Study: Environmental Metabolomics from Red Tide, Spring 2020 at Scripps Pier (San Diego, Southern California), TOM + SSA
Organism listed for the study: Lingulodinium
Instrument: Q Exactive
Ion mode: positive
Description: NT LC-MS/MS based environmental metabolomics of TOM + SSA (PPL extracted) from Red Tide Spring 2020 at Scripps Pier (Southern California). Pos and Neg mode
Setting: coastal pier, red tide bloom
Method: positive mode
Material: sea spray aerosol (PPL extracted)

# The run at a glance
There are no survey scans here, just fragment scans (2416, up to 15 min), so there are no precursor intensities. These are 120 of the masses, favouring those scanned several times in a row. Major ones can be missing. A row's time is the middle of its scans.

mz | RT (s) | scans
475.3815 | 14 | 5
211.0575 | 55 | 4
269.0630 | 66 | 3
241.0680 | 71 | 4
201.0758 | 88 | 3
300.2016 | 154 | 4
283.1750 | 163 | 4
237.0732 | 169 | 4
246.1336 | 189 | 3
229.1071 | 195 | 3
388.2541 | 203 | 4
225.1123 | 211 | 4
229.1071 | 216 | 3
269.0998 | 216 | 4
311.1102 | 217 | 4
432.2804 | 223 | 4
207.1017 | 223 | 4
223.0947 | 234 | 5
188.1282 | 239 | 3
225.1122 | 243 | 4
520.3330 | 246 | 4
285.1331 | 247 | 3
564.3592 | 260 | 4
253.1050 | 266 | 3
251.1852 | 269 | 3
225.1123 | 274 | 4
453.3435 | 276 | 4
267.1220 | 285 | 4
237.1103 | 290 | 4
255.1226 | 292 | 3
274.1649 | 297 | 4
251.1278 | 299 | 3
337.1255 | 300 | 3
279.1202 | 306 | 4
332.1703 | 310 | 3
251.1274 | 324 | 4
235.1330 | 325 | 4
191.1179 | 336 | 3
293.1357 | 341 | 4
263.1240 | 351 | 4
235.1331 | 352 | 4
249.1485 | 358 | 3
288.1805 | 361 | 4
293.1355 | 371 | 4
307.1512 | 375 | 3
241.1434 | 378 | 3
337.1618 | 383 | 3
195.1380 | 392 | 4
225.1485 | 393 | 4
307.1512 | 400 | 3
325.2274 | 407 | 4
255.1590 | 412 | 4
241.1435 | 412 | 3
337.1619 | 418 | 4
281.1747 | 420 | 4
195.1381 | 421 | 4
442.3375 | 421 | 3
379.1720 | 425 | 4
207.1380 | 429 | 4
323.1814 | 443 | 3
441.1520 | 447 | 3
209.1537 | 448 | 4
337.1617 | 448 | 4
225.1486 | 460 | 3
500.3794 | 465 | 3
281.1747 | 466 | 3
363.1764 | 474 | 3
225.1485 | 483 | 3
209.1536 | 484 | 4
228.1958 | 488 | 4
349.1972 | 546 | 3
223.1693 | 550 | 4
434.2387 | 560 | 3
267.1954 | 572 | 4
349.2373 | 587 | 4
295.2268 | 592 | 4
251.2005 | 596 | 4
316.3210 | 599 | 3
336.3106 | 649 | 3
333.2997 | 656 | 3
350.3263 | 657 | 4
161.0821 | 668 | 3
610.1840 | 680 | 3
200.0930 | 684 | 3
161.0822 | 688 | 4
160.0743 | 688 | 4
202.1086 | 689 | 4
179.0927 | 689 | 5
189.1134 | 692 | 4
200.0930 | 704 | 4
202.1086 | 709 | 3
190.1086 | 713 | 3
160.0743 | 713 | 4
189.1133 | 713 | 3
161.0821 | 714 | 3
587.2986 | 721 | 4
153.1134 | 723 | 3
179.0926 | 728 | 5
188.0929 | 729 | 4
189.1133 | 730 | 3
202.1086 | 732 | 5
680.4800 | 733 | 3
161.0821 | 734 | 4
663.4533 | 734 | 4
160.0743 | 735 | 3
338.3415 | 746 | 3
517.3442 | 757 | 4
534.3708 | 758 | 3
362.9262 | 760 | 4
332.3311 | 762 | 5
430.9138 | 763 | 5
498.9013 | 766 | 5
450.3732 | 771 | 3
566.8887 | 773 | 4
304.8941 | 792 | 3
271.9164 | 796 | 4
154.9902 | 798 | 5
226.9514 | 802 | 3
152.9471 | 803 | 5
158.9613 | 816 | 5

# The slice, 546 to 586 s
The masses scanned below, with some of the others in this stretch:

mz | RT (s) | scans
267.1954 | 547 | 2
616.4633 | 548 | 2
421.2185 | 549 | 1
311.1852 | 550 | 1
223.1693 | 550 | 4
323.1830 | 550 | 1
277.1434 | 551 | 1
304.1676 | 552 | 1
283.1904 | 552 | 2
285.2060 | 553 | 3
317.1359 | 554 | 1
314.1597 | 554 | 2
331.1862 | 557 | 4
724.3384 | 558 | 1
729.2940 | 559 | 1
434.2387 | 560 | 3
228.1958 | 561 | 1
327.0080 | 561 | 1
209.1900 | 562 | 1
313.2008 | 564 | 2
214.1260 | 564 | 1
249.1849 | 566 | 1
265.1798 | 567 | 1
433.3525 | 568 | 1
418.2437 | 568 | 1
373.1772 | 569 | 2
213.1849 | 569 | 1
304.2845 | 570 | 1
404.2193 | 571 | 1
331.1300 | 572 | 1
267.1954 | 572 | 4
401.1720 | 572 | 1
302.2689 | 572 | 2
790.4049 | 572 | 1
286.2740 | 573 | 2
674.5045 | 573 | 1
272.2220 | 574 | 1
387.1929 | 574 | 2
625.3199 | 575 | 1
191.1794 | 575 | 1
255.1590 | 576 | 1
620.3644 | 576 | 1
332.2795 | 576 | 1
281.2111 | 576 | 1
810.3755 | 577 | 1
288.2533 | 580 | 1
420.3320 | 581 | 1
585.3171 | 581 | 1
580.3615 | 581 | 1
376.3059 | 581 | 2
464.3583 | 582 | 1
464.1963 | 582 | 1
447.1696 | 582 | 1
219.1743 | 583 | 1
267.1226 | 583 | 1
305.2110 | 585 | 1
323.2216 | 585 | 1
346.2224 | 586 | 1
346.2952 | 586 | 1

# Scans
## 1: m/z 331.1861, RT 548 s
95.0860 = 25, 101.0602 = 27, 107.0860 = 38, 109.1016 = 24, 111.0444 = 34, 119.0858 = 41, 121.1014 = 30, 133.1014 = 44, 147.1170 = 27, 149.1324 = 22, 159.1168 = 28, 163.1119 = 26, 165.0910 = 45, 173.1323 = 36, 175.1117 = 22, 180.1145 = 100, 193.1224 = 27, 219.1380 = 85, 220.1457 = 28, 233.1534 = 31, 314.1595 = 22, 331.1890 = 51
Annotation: Best ion formula, uncertain: C15H27N2O6+. This ion alone may not settle the call. Estimated probability 0.63.
Peak formulas, by exact mass:
- 95.0860: C7H11+
- 101.0602: C5H9O2+
- 107.0860: C8H11+
- 109.1016: C8H13+
- 111.0444: C6H7O2+
- 119.0858: C9H11+
- 133.1014: C10H13+
- 147.1170: C11H15+
- 149.1324: C11H17+
- 159.1168: C12H15+
- 163.1119: C11H15O+
- 165.0910: C10H13O2+
- 173.1323: C13H17+
- 175.1117: C12H15O+
- 180.1145: C11H16O2+•
- 193.1224: C12H17O2+
- 219.1380: C14H19O2+
- 220.1457: C14H20O2+•
- 314.1595: C15H24NO6+ (NH3 lost)
- 331.1890: C15H27N2O6+ precursor

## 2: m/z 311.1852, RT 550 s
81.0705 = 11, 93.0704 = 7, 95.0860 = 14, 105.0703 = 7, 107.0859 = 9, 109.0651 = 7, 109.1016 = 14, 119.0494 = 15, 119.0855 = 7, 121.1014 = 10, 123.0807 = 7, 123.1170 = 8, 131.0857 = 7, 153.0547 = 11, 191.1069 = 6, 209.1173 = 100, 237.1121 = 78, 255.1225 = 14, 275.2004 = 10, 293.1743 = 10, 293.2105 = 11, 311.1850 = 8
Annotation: Composition C17H27O5+; not identified further. Estimated probability 0.97.
Peak formulas, by exact mass:
- 81.0705: C6H9+
- 93.0704: C7H9+
- 95.0860: C7H11+
- 105.0703: C8H9+
- 107.0859: C8H11+
- 109.0651: C7H9O+
- 109.1016: C8H13+
- 119.0494: C8H7O+
- 119.0855: C9H11+
- 123.1170: C9H15+
- 131.0857: C10H11+
- 153.0547: C8H9O3+
- 191.1069: C12H15O2+
- 209.1173: C12H17O3+
- 237.1121: C13H17O4+ (C4H10O lost)
- 255.1225: C13H19O5+ (C4H8 lost)
- 311.1850: C17H27O5+ precursor

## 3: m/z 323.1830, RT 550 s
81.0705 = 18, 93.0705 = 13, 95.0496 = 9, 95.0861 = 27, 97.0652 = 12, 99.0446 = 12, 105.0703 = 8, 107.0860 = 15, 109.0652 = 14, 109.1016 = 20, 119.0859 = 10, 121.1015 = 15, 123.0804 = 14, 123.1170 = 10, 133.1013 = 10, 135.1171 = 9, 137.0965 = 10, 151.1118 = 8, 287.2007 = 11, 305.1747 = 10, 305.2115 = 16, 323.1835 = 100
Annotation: Small ions: 151.1118 C10H15O+, 137.0965 C9H13O+, 135.1171 C10H15+, 133.1013 C10H13+, 123.1170 C9H15+, 119.0859 C9H11+, 109.1016 C8H13+, 109.0652 C7H9O+, 107.0860 C8H11+, 105.0703 C8H9+, 99.0446 C5H7O2+, 97.0652 C6H9O+, 95.0861 C7H11+, 95.0496 C6H7O+, 93.0705 C7H9+, 81.0705 C6H9+. Formula candidates: C16H28NaO5+, score 0.42. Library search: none.

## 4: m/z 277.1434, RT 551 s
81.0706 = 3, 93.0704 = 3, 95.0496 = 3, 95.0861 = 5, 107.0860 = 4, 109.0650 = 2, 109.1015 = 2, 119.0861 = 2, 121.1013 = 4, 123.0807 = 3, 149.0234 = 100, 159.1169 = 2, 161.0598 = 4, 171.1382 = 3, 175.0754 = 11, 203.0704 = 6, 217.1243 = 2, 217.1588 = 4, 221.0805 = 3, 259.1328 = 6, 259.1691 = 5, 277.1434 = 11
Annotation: Composition C16H21O4+; not identified further. Estimated probability 1.00.
Peak formulas, by exact mass:
- 95.0861: C7H11+
- 107.0860: C8H11+
- 149.0234: C8H5O3+
- 175.0754: C11H11O2+
- 203.0704: C12H11O3+ (C4H10O lost)
- 259.1328: C16H19O3+ (H2O lost)
- 277.1434: C16H21O4+ precursor

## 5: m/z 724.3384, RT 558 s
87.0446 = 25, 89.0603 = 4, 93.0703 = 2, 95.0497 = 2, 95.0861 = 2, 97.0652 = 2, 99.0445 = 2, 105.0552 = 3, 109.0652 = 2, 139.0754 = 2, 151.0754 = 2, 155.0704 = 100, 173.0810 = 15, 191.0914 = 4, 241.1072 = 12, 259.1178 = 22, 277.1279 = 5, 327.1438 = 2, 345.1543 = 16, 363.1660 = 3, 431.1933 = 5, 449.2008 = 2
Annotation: C32H54NO17+; most likely C32H50O17 as [M+NH4]+. No structure assigned. Estimated probability 0.99. Likely class: Carboxylic acids and derivatives.
Peak formulas, by exact mass:
- 87.0446: C4H7O2+
- 155.0704: C8H11O3+
- 173.0810: C8H13O4+
- 241.1072: C12H17O5+
- 259.1178: C12H19O6+
- 277.1279: C12H21O7+
- 345.1543: C16H25O8+
- 431.1933: C20H31O10+
Chance of each structure for C32H50O17 [M+NH4]+:
- CC(O)CC(=O)OC(C)CC(=O)OC(C)CC(=O)OC(C)CC(=O)OC(C)CC(=O)OC(C)CC(=O)OC(C)CC(=O)OC(C)CC(=O)O (in silico): 24%
- not listed: 76%

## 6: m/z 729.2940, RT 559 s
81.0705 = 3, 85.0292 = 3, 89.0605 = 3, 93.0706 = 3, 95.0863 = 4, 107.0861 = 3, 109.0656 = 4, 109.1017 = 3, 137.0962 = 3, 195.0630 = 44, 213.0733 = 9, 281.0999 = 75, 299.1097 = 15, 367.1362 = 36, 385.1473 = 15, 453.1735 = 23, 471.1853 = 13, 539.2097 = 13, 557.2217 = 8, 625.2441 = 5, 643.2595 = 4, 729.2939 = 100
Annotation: Elutes with scan 5, and together they fit one molecule, C32H50O17, as [M+NH4]+ there and [M+Na]+ here. The ion is then C32H50NaO17+.
Peak formulas, by exact mass:
- 95.0863: C7H11+
- 109.0656: C7H9O+
- 195.0630: C8H12NaO4+
- 213.0733: C8H14NaO5+
- 281.0999: C12H18NaO6+
- 299.1097: C12H20NaO7+
- 367.1362: C16H24NaO8+
- 385.1473: C16H26NaO9+
- 453.1735: C20H30NaO10+
- 471.1853: C20H32NaO11+
- 539.2097: C24H36NaO12+
- 557.2217: C24H38NaO13+
- 729.2939: C32H50NaO17+ precursor
Chance of each structure for C32H50O17 [M+Na]+:
- CC(O)CC(=O)OC(C)CC(=O)OC(C)CC(=O)OC(C)CC(=O)OC(C)CC(=O)OC(C)CC(=O)OC(C)CC(=O)OC(C)CC(=O)O (in silico): 23%
- not listed: 77%

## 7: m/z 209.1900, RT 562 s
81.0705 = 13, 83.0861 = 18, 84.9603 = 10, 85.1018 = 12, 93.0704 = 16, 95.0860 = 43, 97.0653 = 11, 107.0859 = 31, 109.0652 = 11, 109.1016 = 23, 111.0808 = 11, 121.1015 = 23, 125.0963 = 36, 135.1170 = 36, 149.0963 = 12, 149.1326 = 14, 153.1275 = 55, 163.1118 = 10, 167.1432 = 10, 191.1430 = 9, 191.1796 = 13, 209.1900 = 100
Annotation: Composition C14H25O+; not identified further. Estimated probability 1.00.
Peak formulas, by exact mass:
- 81.0705: C6H9+
- 83.0861: C6H11+
- 85.1018: C6H13+
- 93.0704: C7H9+
- 95.0860: C7H11+
- 97.0653: C6H9O+
- 107.0859: C8H11+
- 109.0652: C7H9O+
- 109.1016: C8H13+
- 111.0808: C7H11O+ (C7H14 lost)
- 125.0963: C8H13O+ (C6H12 lost)
- 135.1170: C10H15+ (C4H10O lost)
- 149.1326: C11H17+ (C3H8O lost)
- 153.1275: C10H17O+ (C4H8 lost)
- 167.1432: C11H19O+ (C3H6 lost)
- 191.1796: C14H23+ (H2O lost)
- 209.1900: C14H25O+ precursor

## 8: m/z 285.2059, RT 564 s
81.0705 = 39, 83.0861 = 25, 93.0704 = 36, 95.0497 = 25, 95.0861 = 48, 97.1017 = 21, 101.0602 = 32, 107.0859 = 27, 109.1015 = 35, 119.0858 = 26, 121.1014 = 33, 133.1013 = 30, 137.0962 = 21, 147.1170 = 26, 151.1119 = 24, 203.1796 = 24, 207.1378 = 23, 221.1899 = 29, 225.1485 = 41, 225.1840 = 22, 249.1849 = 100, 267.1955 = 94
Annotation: Composition C16H29O4+; not identified further. Estimated probability 1.00.
Peak formulas, by exact mass:
- 81.0705: C6H9+
- 83.0861: C6H11+
- 93.0704: C7H9+
- 95.0497: C6H7O+
- 95.0861: C7H11+
- 97.1017: C7H13+
- 101.0602: C5H9O2+
- 107.0859: C8H11+
- 109.1015: C8H13+
- 119.0858: C9H11+
- 133.1013: C10H13+
- 137.0962: C9H13O+
- 147.1170: C11H15+
- 151.1119: C10H15O+
- 203.1796: C15H23+
- 207.1378: C13H19O2+
- 221.1899: C15H25O+ (CH2O2 + H2O lost)
- 225.1485: C13H21O3+ (C3H8O lost)
- 249.1849: C16H25O2+ (2 H2O lost)
- 267.1955: C16H27O3+ (H2O lost)

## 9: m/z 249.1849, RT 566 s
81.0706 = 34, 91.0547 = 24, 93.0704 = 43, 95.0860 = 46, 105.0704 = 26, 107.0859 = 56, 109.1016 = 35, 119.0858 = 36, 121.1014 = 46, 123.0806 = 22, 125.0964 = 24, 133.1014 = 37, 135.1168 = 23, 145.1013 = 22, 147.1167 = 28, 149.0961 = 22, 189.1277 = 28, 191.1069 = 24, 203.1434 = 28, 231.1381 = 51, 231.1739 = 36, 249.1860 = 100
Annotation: Composition C16H25O2+; not identified further. Estimated probability 1.00.
Peak formulas, by exact mass:
- 81.0706: C6H9+
- 91.0547: C7H7+
- 93.0704: C7H9+
- 95.0860: C7H11+
- 105.0704: C8H9+
- 107.0859: C8H11+
- 109.1016: C8H13+
- 119.0858: C9H11+
- 125.0964: C8H13O+
- 133.1014: C10H13+
- 135.1168: C10H15+
- 145.1013: C11H13+
- 147.1167: C11H15+
- 149.0961: C10H13O+
- 189.1277: C13H17O+ (C3H8O lost)
- 191.1069: C12H15O2+ (C4H10 lost)
- 203.1434: C14H19O+ (C2H6O lost)
- 231.1739: C16H23O+ (H2O lost)
- 249.1860: C16H25O2+ precursor

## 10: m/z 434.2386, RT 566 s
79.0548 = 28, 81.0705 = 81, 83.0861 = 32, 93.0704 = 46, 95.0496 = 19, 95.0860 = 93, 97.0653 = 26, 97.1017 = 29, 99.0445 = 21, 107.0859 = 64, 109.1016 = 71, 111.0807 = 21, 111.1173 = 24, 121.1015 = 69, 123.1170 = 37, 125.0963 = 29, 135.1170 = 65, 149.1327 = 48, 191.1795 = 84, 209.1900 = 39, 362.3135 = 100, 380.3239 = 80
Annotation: Small ions: 149.1327 C11H17+, 135.1170 C10H15+, 125.0963 C8H13O+, 123.1170 C9H15+, 111.1173 C8H15+, 111.0807 C7H11O+, 109.1016 C8H13+, 107.0859 C8H11+, 99.0445 C5H7O2+, 97.1017 C7H13+, 97.0653 C6H9O+, 95.0860 C7H11+, 95.0496 C6H7O+, 93.0704 C7H9+, 83.0861 C6H11+, 81.0705 C6H9+, 79.0548 C6H7+. Formula: undetermined. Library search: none.

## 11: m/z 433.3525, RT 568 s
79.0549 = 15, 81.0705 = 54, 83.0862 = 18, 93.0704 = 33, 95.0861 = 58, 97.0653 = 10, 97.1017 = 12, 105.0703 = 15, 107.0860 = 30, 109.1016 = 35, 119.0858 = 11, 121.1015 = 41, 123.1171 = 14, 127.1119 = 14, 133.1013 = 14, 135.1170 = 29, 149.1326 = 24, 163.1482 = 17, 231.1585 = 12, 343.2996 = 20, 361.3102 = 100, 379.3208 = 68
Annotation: C24H49O6+; most likely C24H48O6 as [M+H]+. No structure assigned. Estimated probability 0.74.
Peak formulas, by exact mass:
- 79.0549: C6H7+
- 81.0705: C6H9+
- 83.0862: C6H11+
- 93.0704: C7H9+
- 95.0861: C7H11+
- 97.0653: C6H9O+
- 97.1017: C7H13+
- 105.0703: C8H9+
- 107.0860: C8H11+
- 109.1016: C8H13+
- 119.0858: C9H11+
- 123.1171: C9H15+
- 127.1119: C8H15O+
- 133.1013: C10H13+
- 135.1170: C10H15+
- 149.1326: C11H17+
- 163.1482: C12H19+
- 343.2996: C24H39O+
- 361.3102: C24H41O2+
- 379.3208: C24H43O3+ (3 H2O lost)
Chance of each structure for C24H48O6 [M+H]+:
- CCCCCCCC(O)C(O)CCC(O)C(O)CCCCCCCCCCC(=O)O (in silico): 6%
- Tetrasclerol F, CCCCCCCCCC(O)C(O)CCC(O)C(O)CCCCCCCCC(=O)O: 4%
- not listed: 90%

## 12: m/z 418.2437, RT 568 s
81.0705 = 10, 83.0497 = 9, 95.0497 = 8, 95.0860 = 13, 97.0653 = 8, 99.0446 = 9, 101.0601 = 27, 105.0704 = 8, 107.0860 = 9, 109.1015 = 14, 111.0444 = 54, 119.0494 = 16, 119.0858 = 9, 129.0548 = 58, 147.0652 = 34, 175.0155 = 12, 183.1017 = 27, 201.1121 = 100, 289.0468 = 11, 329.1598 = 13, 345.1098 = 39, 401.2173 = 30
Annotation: Composition C20H36NO8+; not identified further. Estimated probability 1.00.
Peak formulas, by exact mass:
- 81.0705: C6H9+
- 83.0497: C5H7O+
- 95.0497: C6H7O+
- 95.0860: C7H11+
- 97.0653: C6H9O+
- 99.0446: C5H7O2+
- 101.0601: C5H9O2+
- 105.0704: C8H9+
- 107.0860: C8H11+
- 109.1015: C8H13+
- 111.0444: C6H7O2+
- 119.0494: C8H7O+
- 119.0858: C9H11+
- 129.0548: C6H9O3+
- 147.0652: C6H11O4+
- 183.1017: C10H15O3+
- 201.1121: C10H17O4+
- 329.1598: C16H25O7+ (C4H11NO lost)
- 401.2173: C20H33O8+ (NH3 lost)

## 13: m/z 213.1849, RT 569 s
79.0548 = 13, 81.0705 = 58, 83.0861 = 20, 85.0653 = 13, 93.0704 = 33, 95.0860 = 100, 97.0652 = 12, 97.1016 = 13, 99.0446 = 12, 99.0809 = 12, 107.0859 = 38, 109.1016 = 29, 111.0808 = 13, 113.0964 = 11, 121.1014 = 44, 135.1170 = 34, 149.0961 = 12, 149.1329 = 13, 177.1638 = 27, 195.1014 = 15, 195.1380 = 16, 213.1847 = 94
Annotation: Composition C13H25O2+; not identified further. Estimated probability 1.00.
Peak formulas, by exact mass:
- 79.0548: C6H7+
- 81.0705: C6H9+
- 83.0861: C6H11+
- 85.0653: C5H9O+
- 93.0704: C7H9+
- 95.0860: C7H11+
- 97.0652: C6H9O+
- 97.1016: C7H13+
- 99.0446: C5H7O2+
- 99.0809: C6H11O+
- 107.0859: C8H11+
- 109.1016: C8H13+
- 111.0808: C7H11O+
- 113.0964: C7H13O+
- 135.1170: C10H15+
- 149.1329: C11H17+
- 177.1638: C13H21+ (2 H2O lost)
- 213.1847: C13H25O2+ precursor

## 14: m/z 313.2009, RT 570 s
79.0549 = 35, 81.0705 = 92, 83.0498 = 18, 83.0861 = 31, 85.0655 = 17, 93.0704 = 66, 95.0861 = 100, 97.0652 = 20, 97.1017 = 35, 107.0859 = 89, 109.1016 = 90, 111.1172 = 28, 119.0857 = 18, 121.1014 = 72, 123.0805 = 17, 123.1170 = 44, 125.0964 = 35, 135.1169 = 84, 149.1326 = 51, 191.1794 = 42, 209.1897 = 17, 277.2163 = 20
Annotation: Best ion formula, uncertain: C17H29O5+. Estimated probability 0.81.
Peak formulas, by exact mass:
- 79.0549: C6H7+
- 81.0705: C6H9+
- 83.0498: C5H7O+
- 83.0861: C6H11+
- 85.0655: C5H9O+
- 93.0704: C7H9+
- 95.0861: C7H11+
- 97.0652: C6H9O+
- 97.1017: C7H13+
- 107.0859: C8H11+
- 109.1016: C8H13+
- 111.1172: C8H15+
- 119.0857: C9H11+
- 123.1170: C9H15+
- 125.0964: C8H13O+
- 135.1169: C10H15+
- 149.1326: C11H17+
- 191.1794: C14H23+
- 209.1897: C14H25O+

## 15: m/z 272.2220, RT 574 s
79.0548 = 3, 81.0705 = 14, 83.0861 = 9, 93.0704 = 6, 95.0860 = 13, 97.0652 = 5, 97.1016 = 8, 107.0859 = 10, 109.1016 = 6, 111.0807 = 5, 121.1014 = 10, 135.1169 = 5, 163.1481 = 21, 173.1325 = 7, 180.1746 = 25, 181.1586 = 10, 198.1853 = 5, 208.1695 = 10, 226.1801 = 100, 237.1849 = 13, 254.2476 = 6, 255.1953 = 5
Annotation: Composition C15H30NO3+; not identified further. Estimated probability 1.00.
Peak formulas, by exact mass:
- 81.0705: C6H9+
- 83.0861: C6H11+
- 93.0704: C7H9+
- 95.0860: C7H11+
- 97.0652: C6H9O+
- 97.1016: C7H13+
- 107.0859: C8H11+
- 109.1016: C8H13+
- 111.0807: C7H11O+
- 135.1169: C10H15+
- 163.1481: C12H19+
- 173.1325: C13H17+
- 180.1746: C12H22N+ (C3H8O3 lost)
- 181.1586: C12H21O+ (C3H9NO2 lost)
- 198.1853: C12H24NO+ (C3H6O2 lost)
- 208.1695: C13H22NO+
- 226.1801: C13H24NO2+ (C2H6O lost)
- 237.1849: C15H25O2+ (H2O + NH3 lost)
- 255.1953: C15H27O3+ (NH3 lost)

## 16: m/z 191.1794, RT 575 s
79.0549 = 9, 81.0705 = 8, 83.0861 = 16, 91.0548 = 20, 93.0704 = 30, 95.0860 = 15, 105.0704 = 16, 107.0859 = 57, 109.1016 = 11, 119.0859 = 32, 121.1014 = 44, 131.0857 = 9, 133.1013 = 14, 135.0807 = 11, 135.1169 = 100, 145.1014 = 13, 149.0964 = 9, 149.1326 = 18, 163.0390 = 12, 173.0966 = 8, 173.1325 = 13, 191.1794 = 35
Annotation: Composition C14H23+; not identified further. May be an in-source fragment. Estimated probability 1.00.
Peak formulas, by exact mass:
- 79.0549: C6H7+
- 81.0705: C6H9+
- 83.0861: C6H11+
- 91.0548: C7H7+
- 93.0704: C7H9+ (C7H14 lost)
- 95.0860: C7H11+ (C7H12 lost)
- 105.0704: C8H9+ (C6H14 lost)
- 107.0859: C8H11+ (C6H12 lost)
- 109.1016: C8H13+ (C6H10 lost)
- 119.0859: C9H11+ (C5H12 lost)
- 133.1013: C10H13+ (C4H10 lost)
- 135.1169: C10H15+ (C4H8 lost)
- 149.1326: C11H17+ (C3H6 lost)
- 191.1794: C14H23+ precursor

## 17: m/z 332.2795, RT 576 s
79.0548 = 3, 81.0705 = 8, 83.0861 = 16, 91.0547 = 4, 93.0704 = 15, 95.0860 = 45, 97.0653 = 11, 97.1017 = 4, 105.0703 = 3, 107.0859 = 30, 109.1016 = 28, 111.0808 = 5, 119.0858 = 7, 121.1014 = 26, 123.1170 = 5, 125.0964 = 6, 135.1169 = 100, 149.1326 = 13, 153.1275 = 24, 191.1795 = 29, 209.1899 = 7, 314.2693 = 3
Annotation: C18H38NO4+; most likely C18H34O4 as [M+NH4]+. No structure assigned. Estimated probability 0.88.
Peak formulas, by exact mass:
- 81.0705: C6H9+
- 83.0861: C6H11+
- 93.0704: C7H9+
- 95.0860: C7H11+
- 97.0653: C6H9O+
- 107.0859: C8H11+
- 109.1016: C8H13+
- 111.0808: C7H11O+
- 119.0858: C9H11+
- 123.1170: C9H15+
- 125.0964: C8H13O+
- 135.1169: C10H15+
- 149.1326: C11H17+
- 153.1275: C10H17O+
Chance of each structure for C18H34O4 [M+NH4]+:
- CC(C)CC(C)(C#CC(C)(CC(C)C)OCCO)OCCO: 29%
- not listed: 71%

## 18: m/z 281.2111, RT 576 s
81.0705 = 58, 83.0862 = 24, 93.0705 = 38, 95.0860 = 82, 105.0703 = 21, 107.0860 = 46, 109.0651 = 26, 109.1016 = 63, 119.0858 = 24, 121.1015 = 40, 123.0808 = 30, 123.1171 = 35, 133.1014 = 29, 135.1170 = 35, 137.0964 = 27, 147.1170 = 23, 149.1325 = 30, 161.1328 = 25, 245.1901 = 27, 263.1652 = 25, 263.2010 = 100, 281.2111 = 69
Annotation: Level 3: related to the [M+H-H2O]+ ion of 5-hydroxyculmorin, CC1(C)C(O)CCC2(C)C3C(O)CC2(C)C(O)C31, with +C2H4O (+44.0262 Da). That gives C17H29O3+. The link is tentative.
Peak formulas, by exact mass:
- 81.0705: C6H9+
- 83.0862: C6H11+
- 93.0705: C7H9+
- 95.0860: C7H11+
- 105.0703: C8H9+
- 107.0860: C8H11+
- 109.0651: C7H9O+
- 109.1016: C8H13+
- 119.0858: C9H11+
- 123.1171: C9H15+
- 133.1014: C10H13+
- 135.1170: C10H15+
- 137.0964: C9H13O+
- 147.1170: C11H15+
- 149.1325: C11H17+
- 161.1328: C12H17+
- 245.1901: C17H25O+ (2 H2O lost)
- 263.2010: C17H27O2+ (H2O lost)
- 281.2111: C17H29O3+ precursor

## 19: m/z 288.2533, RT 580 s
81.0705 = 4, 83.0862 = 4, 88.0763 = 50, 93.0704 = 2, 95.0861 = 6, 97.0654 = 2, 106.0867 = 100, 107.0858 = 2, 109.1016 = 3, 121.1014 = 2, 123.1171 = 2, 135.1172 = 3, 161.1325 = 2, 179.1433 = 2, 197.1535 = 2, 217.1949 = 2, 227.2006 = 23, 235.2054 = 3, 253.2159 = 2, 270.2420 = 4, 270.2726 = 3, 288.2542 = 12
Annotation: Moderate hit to Lauryl diethanolamide, CCCCCCCCCCCC(=O)N(CCO)CCO; C16H33NO3 as [M+H]+. The formula is firmer than the structure. Chain, branch and double-bond positions are not determined. Class: Lipids and lipid-like molecules / Fatty Acyls.
Peak formulas, by exact mass:
- 81.0705: C6H9+
- 83.0862: C6H11+
- 88.0763: C4H10NO+
- 95.0861: C7H11+
- 106.0867: C4H12NO2+
- 109.1016: C8H13+
- 227.2006: C14H27O2+ (C2H7NO lost)
- 288.2542: C16H34NO3+ precursor

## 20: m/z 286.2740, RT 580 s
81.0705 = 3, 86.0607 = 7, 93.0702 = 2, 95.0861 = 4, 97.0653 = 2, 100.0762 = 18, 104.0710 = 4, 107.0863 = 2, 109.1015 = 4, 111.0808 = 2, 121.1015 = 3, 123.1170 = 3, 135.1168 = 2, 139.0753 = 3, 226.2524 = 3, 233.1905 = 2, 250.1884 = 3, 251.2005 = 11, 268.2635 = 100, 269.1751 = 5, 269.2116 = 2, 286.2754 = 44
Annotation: Composition C17H36NO2+; not identified further. Estimated probability 1.00.
Peak formulas, by exact mass:
- 86.0607: C4H8NO+
- 95.0861: C7H11+
- 100.0762: C5H10NO+
- 104.0710: C4H10NO2+
- 268.2635: C17H34NO+ (H2O lost)
- 286.2754: C17H36NO2+ precursor

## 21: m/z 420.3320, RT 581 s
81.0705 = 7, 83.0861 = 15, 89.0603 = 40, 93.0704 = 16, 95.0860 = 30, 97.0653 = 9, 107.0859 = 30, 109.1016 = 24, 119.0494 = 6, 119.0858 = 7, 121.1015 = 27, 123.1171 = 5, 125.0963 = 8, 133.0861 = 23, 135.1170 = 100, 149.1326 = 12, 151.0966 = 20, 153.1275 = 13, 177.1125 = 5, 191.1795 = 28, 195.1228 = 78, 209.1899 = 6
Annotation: C22H46NO6+; most likely C22H42O6 as [M+NH4]+. No structure assigned. Estimated probability 0.90.
Peak formulas, by exact mass:
- 81.0705: C6H9+
- 83.0861: C6H11+
- 93.0704: C7H9+
- 95.0860: C7H11+
- 97.0653: C6H9O+
- 107.0859: C8H11+
- 109.1016: C8H13+
- 119.0494: C8H7O+
- 119.0858: C9H11+
- 123.1171: C9H15+
- 125.0963: C8H13O+
- 135.1170: C10H15+
- 149.1326: C11H17+
- 151.0966: C6H15O4+
- 153.1275: C10H17O+
- 191.1795: C14H23+
- 195.1228: C8H19O5+
- 209.1899: C14H25O+

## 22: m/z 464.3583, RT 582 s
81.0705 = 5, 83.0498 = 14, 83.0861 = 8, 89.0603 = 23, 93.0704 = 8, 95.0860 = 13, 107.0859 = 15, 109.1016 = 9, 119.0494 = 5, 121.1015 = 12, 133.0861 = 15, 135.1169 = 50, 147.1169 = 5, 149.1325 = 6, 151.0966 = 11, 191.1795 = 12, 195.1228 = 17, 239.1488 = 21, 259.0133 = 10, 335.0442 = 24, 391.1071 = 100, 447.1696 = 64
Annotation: C24H50NO7+; most likely C24H46O7 as [M+NH4]+. No structure assigned. Estimated probability 0.79.
Peak formulas, by exact mass:
- 81.0705: C6H9+
- 83.0498: C5H7O+
- 83.0861: C6H11+
- 93.0704: C7H9+
- 95.0860: C7H11+
- 107.0859: C8H11+
- 109.1016: C8H13+
- 119.0494: C8H7O+
- 135.1169: C10H15+
- 147.1169: C11H15+
- 149.1325: C11H17+
- 151.0966: C6H15O4+
- 191.1795: C14H23+
- 195.1228: C8H19O5+
- 239.1488: C10H23O6+

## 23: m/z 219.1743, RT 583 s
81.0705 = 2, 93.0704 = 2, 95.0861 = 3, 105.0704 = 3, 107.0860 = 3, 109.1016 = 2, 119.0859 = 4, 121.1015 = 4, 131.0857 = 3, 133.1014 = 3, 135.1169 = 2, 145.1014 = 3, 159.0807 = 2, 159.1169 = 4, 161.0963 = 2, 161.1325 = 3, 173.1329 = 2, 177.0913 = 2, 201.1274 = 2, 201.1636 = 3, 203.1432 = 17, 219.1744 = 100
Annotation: Composition C15H23O+; not identified further. Estimated probability 1.00.
Peak formulas, by exact mass:
- 81.0705: C6H9+
- 93.0704: C7H9+
- 95.0861: C7H11+
- 105.0704: C8H9+
- 107.0860: C8H11+
- 109.1016: C8H13+
- 119.0859: C9H11+
- 131.0857: C10H11+ (C5H12O lost)
- 133.1014: C10H13+ (C5H10O lost)
- 135.1169: C10H15+ (C5H8O lost)
- 145.1014: C11H13+ (C4H10O lost)
- 159.1169: C12H15+ (C3H8O lost)
- 161.0963: C11H13O+ (C4H10 lost)
- 161.1325: C12H17+ (C3H6O lost)
- 173.1329: C13H17+ (C2H6O lost)
- 201.1636: C15H21+ (H2O lost)
- 203.1432: C14H19O+ (CH4 lost)
- 219.1744: C15H23O+ precursor

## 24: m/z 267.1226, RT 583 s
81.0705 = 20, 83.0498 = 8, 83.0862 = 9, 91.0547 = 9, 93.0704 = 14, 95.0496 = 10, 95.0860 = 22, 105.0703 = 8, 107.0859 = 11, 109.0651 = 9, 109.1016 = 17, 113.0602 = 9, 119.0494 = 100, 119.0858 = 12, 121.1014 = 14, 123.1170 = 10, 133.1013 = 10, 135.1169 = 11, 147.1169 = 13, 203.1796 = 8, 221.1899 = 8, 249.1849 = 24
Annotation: C14H19O5+; most likely C14H18O5 as [M+H]+. No structure assigned. Estimated probability 0.74.
Peak formulas, by exact mass:
- 81.0705: C6H9+
- 83.0498: C5H7O+
- 83.0862: C6H11+
- 91.0547: C7H7+
- 93.0704: C7H9+
- 95.0496: C6H7O+
- 95.0860: C7H11+
- 105.0703: C8H9+
- 107.0859: C8H11+
- 109.0651: C7H9O+
- 109.1016: C8H13+
- 113.0602: C6H9O2+
- 119.0494: C8H7O+
- 119.0858: C9H11+
- 123.1170: C9H15+
- 133.1013: C10H13+
- 135.1169: C10H15+
- 147.1169: C11H15+

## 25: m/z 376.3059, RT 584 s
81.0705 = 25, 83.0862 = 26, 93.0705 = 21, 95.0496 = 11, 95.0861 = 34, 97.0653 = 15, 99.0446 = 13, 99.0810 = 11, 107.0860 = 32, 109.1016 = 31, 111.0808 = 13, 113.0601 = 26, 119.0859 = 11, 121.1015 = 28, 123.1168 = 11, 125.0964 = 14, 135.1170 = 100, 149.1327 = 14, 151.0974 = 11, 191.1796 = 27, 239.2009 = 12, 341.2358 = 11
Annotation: C20H42NO5+; most likely C20H38O5 as [M+NH4]+. No structure assigned. Estimated probability 0.84.
Peak formulas, by exact mass:
- 81.0705: C6H9+
- 83.0862: C6H11+
- 93.0705: C7H9+
- 95.0496: C6H7O+
- 95.0861: C7H11+
- 97.0653: C6H9O+
- 99.0446: C5H7O2+
- 99.0810: C6H11O+
- 107.0860: C8H11+
- 109.1016: C8H13+
- 111.0808: C7H11O+
- 113.0601: C6H9O2+
- 119.0859: C9H11+
- 123.1168: C9H15+
- 125.0964: C8H13O+
- 135.1170: C10H15+
- 149.1327: C11H17+
- 151.0974: C6H15O4+
- 191.1796: C14H23+

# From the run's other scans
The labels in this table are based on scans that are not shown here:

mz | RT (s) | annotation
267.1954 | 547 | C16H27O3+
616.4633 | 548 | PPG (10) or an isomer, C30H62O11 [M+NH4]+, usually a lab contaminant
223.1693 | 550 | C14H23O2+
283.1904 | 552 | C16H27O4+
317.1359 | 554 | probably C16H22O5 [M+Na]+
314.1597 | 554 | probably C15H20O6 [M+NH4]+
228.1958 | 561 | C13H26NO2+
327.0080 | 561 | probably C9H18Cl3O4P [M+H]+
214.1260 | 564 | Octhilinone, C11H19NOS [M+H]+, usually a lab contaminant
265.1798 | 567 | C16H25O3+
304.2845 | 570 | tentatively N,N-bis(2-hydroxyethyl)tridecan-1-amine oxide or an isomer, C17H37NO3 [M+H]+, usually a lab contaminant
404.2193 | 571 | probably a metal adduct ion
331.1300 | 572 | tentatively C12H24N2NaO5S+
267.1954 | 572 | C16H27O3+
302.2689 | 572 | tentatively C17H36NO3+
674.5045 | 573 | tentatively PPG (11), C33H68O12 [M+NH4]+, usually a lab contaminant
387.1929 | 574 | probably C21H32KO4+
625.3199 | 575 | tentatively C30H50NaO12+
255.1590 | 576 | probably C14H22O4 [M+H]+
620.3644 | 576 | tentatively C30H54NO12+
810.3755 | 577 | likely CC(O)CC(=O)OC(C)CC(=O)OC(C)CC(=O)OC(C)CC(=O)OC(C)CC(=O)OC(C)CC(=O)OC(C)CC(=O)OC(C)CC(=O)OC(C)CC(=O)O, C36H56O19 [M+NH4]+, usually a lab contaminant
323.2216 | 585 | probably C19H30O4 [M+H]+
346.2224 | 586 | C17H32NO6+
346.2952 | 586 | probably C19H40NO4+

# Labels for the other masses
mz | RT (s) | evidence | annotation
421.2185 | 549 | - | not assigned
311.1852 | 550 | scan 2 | C17H27O5+
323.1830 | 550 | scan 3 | not assigned
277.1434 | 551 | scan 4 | C16H21O4+
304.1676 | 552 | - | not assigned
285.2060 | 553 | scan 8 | C16H29O4+
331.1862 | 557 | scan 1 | tentatively C15H27N2O6+
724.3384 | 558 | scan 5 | probably C32H50O17 [M+NH4]+
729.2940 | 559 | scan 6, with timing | probably [M+Na]+ of the molecule that gives 724.3384 (C32H50O17)
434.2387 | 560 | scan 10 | not assigned
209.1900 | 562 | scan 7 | C14H25O+
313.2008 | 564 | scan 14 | tentatively C17H29O5+
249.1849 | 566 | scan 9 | C16H25O2+
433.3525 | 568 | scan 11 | probably C24H48O6 [M+H]+
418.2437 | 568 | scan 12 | C20H36NO8+
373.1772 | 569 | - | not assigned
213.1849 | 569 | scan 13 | C13H25O2+
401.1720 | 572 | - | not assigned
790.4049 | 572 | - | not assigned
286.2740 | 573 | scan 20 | C17H36NO2+
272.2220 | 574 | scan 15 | C15H30NO3+
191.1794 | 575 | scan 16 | C14H23+
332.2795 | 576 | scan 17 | probably C18H34O4 [M+NH4]+, in a PEG-type series, so probably a contaminant
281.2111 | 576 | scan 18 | C17H29O3+
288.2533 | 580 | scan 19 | tentatively Lauryl diethanolamide or an isomer, C16H33NO3 [M+H]+, usually a lab contaminant
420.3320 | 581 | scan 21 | probably C22H42O6 [M+NH4]+, in a PEG-type series, so probably a contaminant
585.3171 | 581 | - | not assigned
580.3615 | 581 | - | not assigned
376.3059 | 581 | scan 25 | probably C20H38O5 [M+NH4]+, in a PEG-type series, so probably a contaminant
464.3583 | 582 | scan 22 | probably C24H46O7 [M+NH4]+, in a PEG-type series, so probably a contaminant
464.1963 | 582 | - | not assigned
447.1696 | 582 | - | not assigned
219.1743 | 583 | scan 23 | C15H23O+
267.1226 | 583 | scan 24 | probably C14H18O5 [M+H]+
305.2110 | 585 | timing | probably [M+H-H2O]+ of the molecule that gives 323.2216 (C19H30O4)

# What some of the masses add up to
- At 558 s, 2 masses probably come from one molecule, C32H50O17: 724.3384 [M+NH4]+ and 729.2940 [M+Na]+.
- At 585 s, 2 masses probably come from one molecule, C19H30O4: 323.2216 [M+H]+ and 305.2110 [M+H-H2O]+.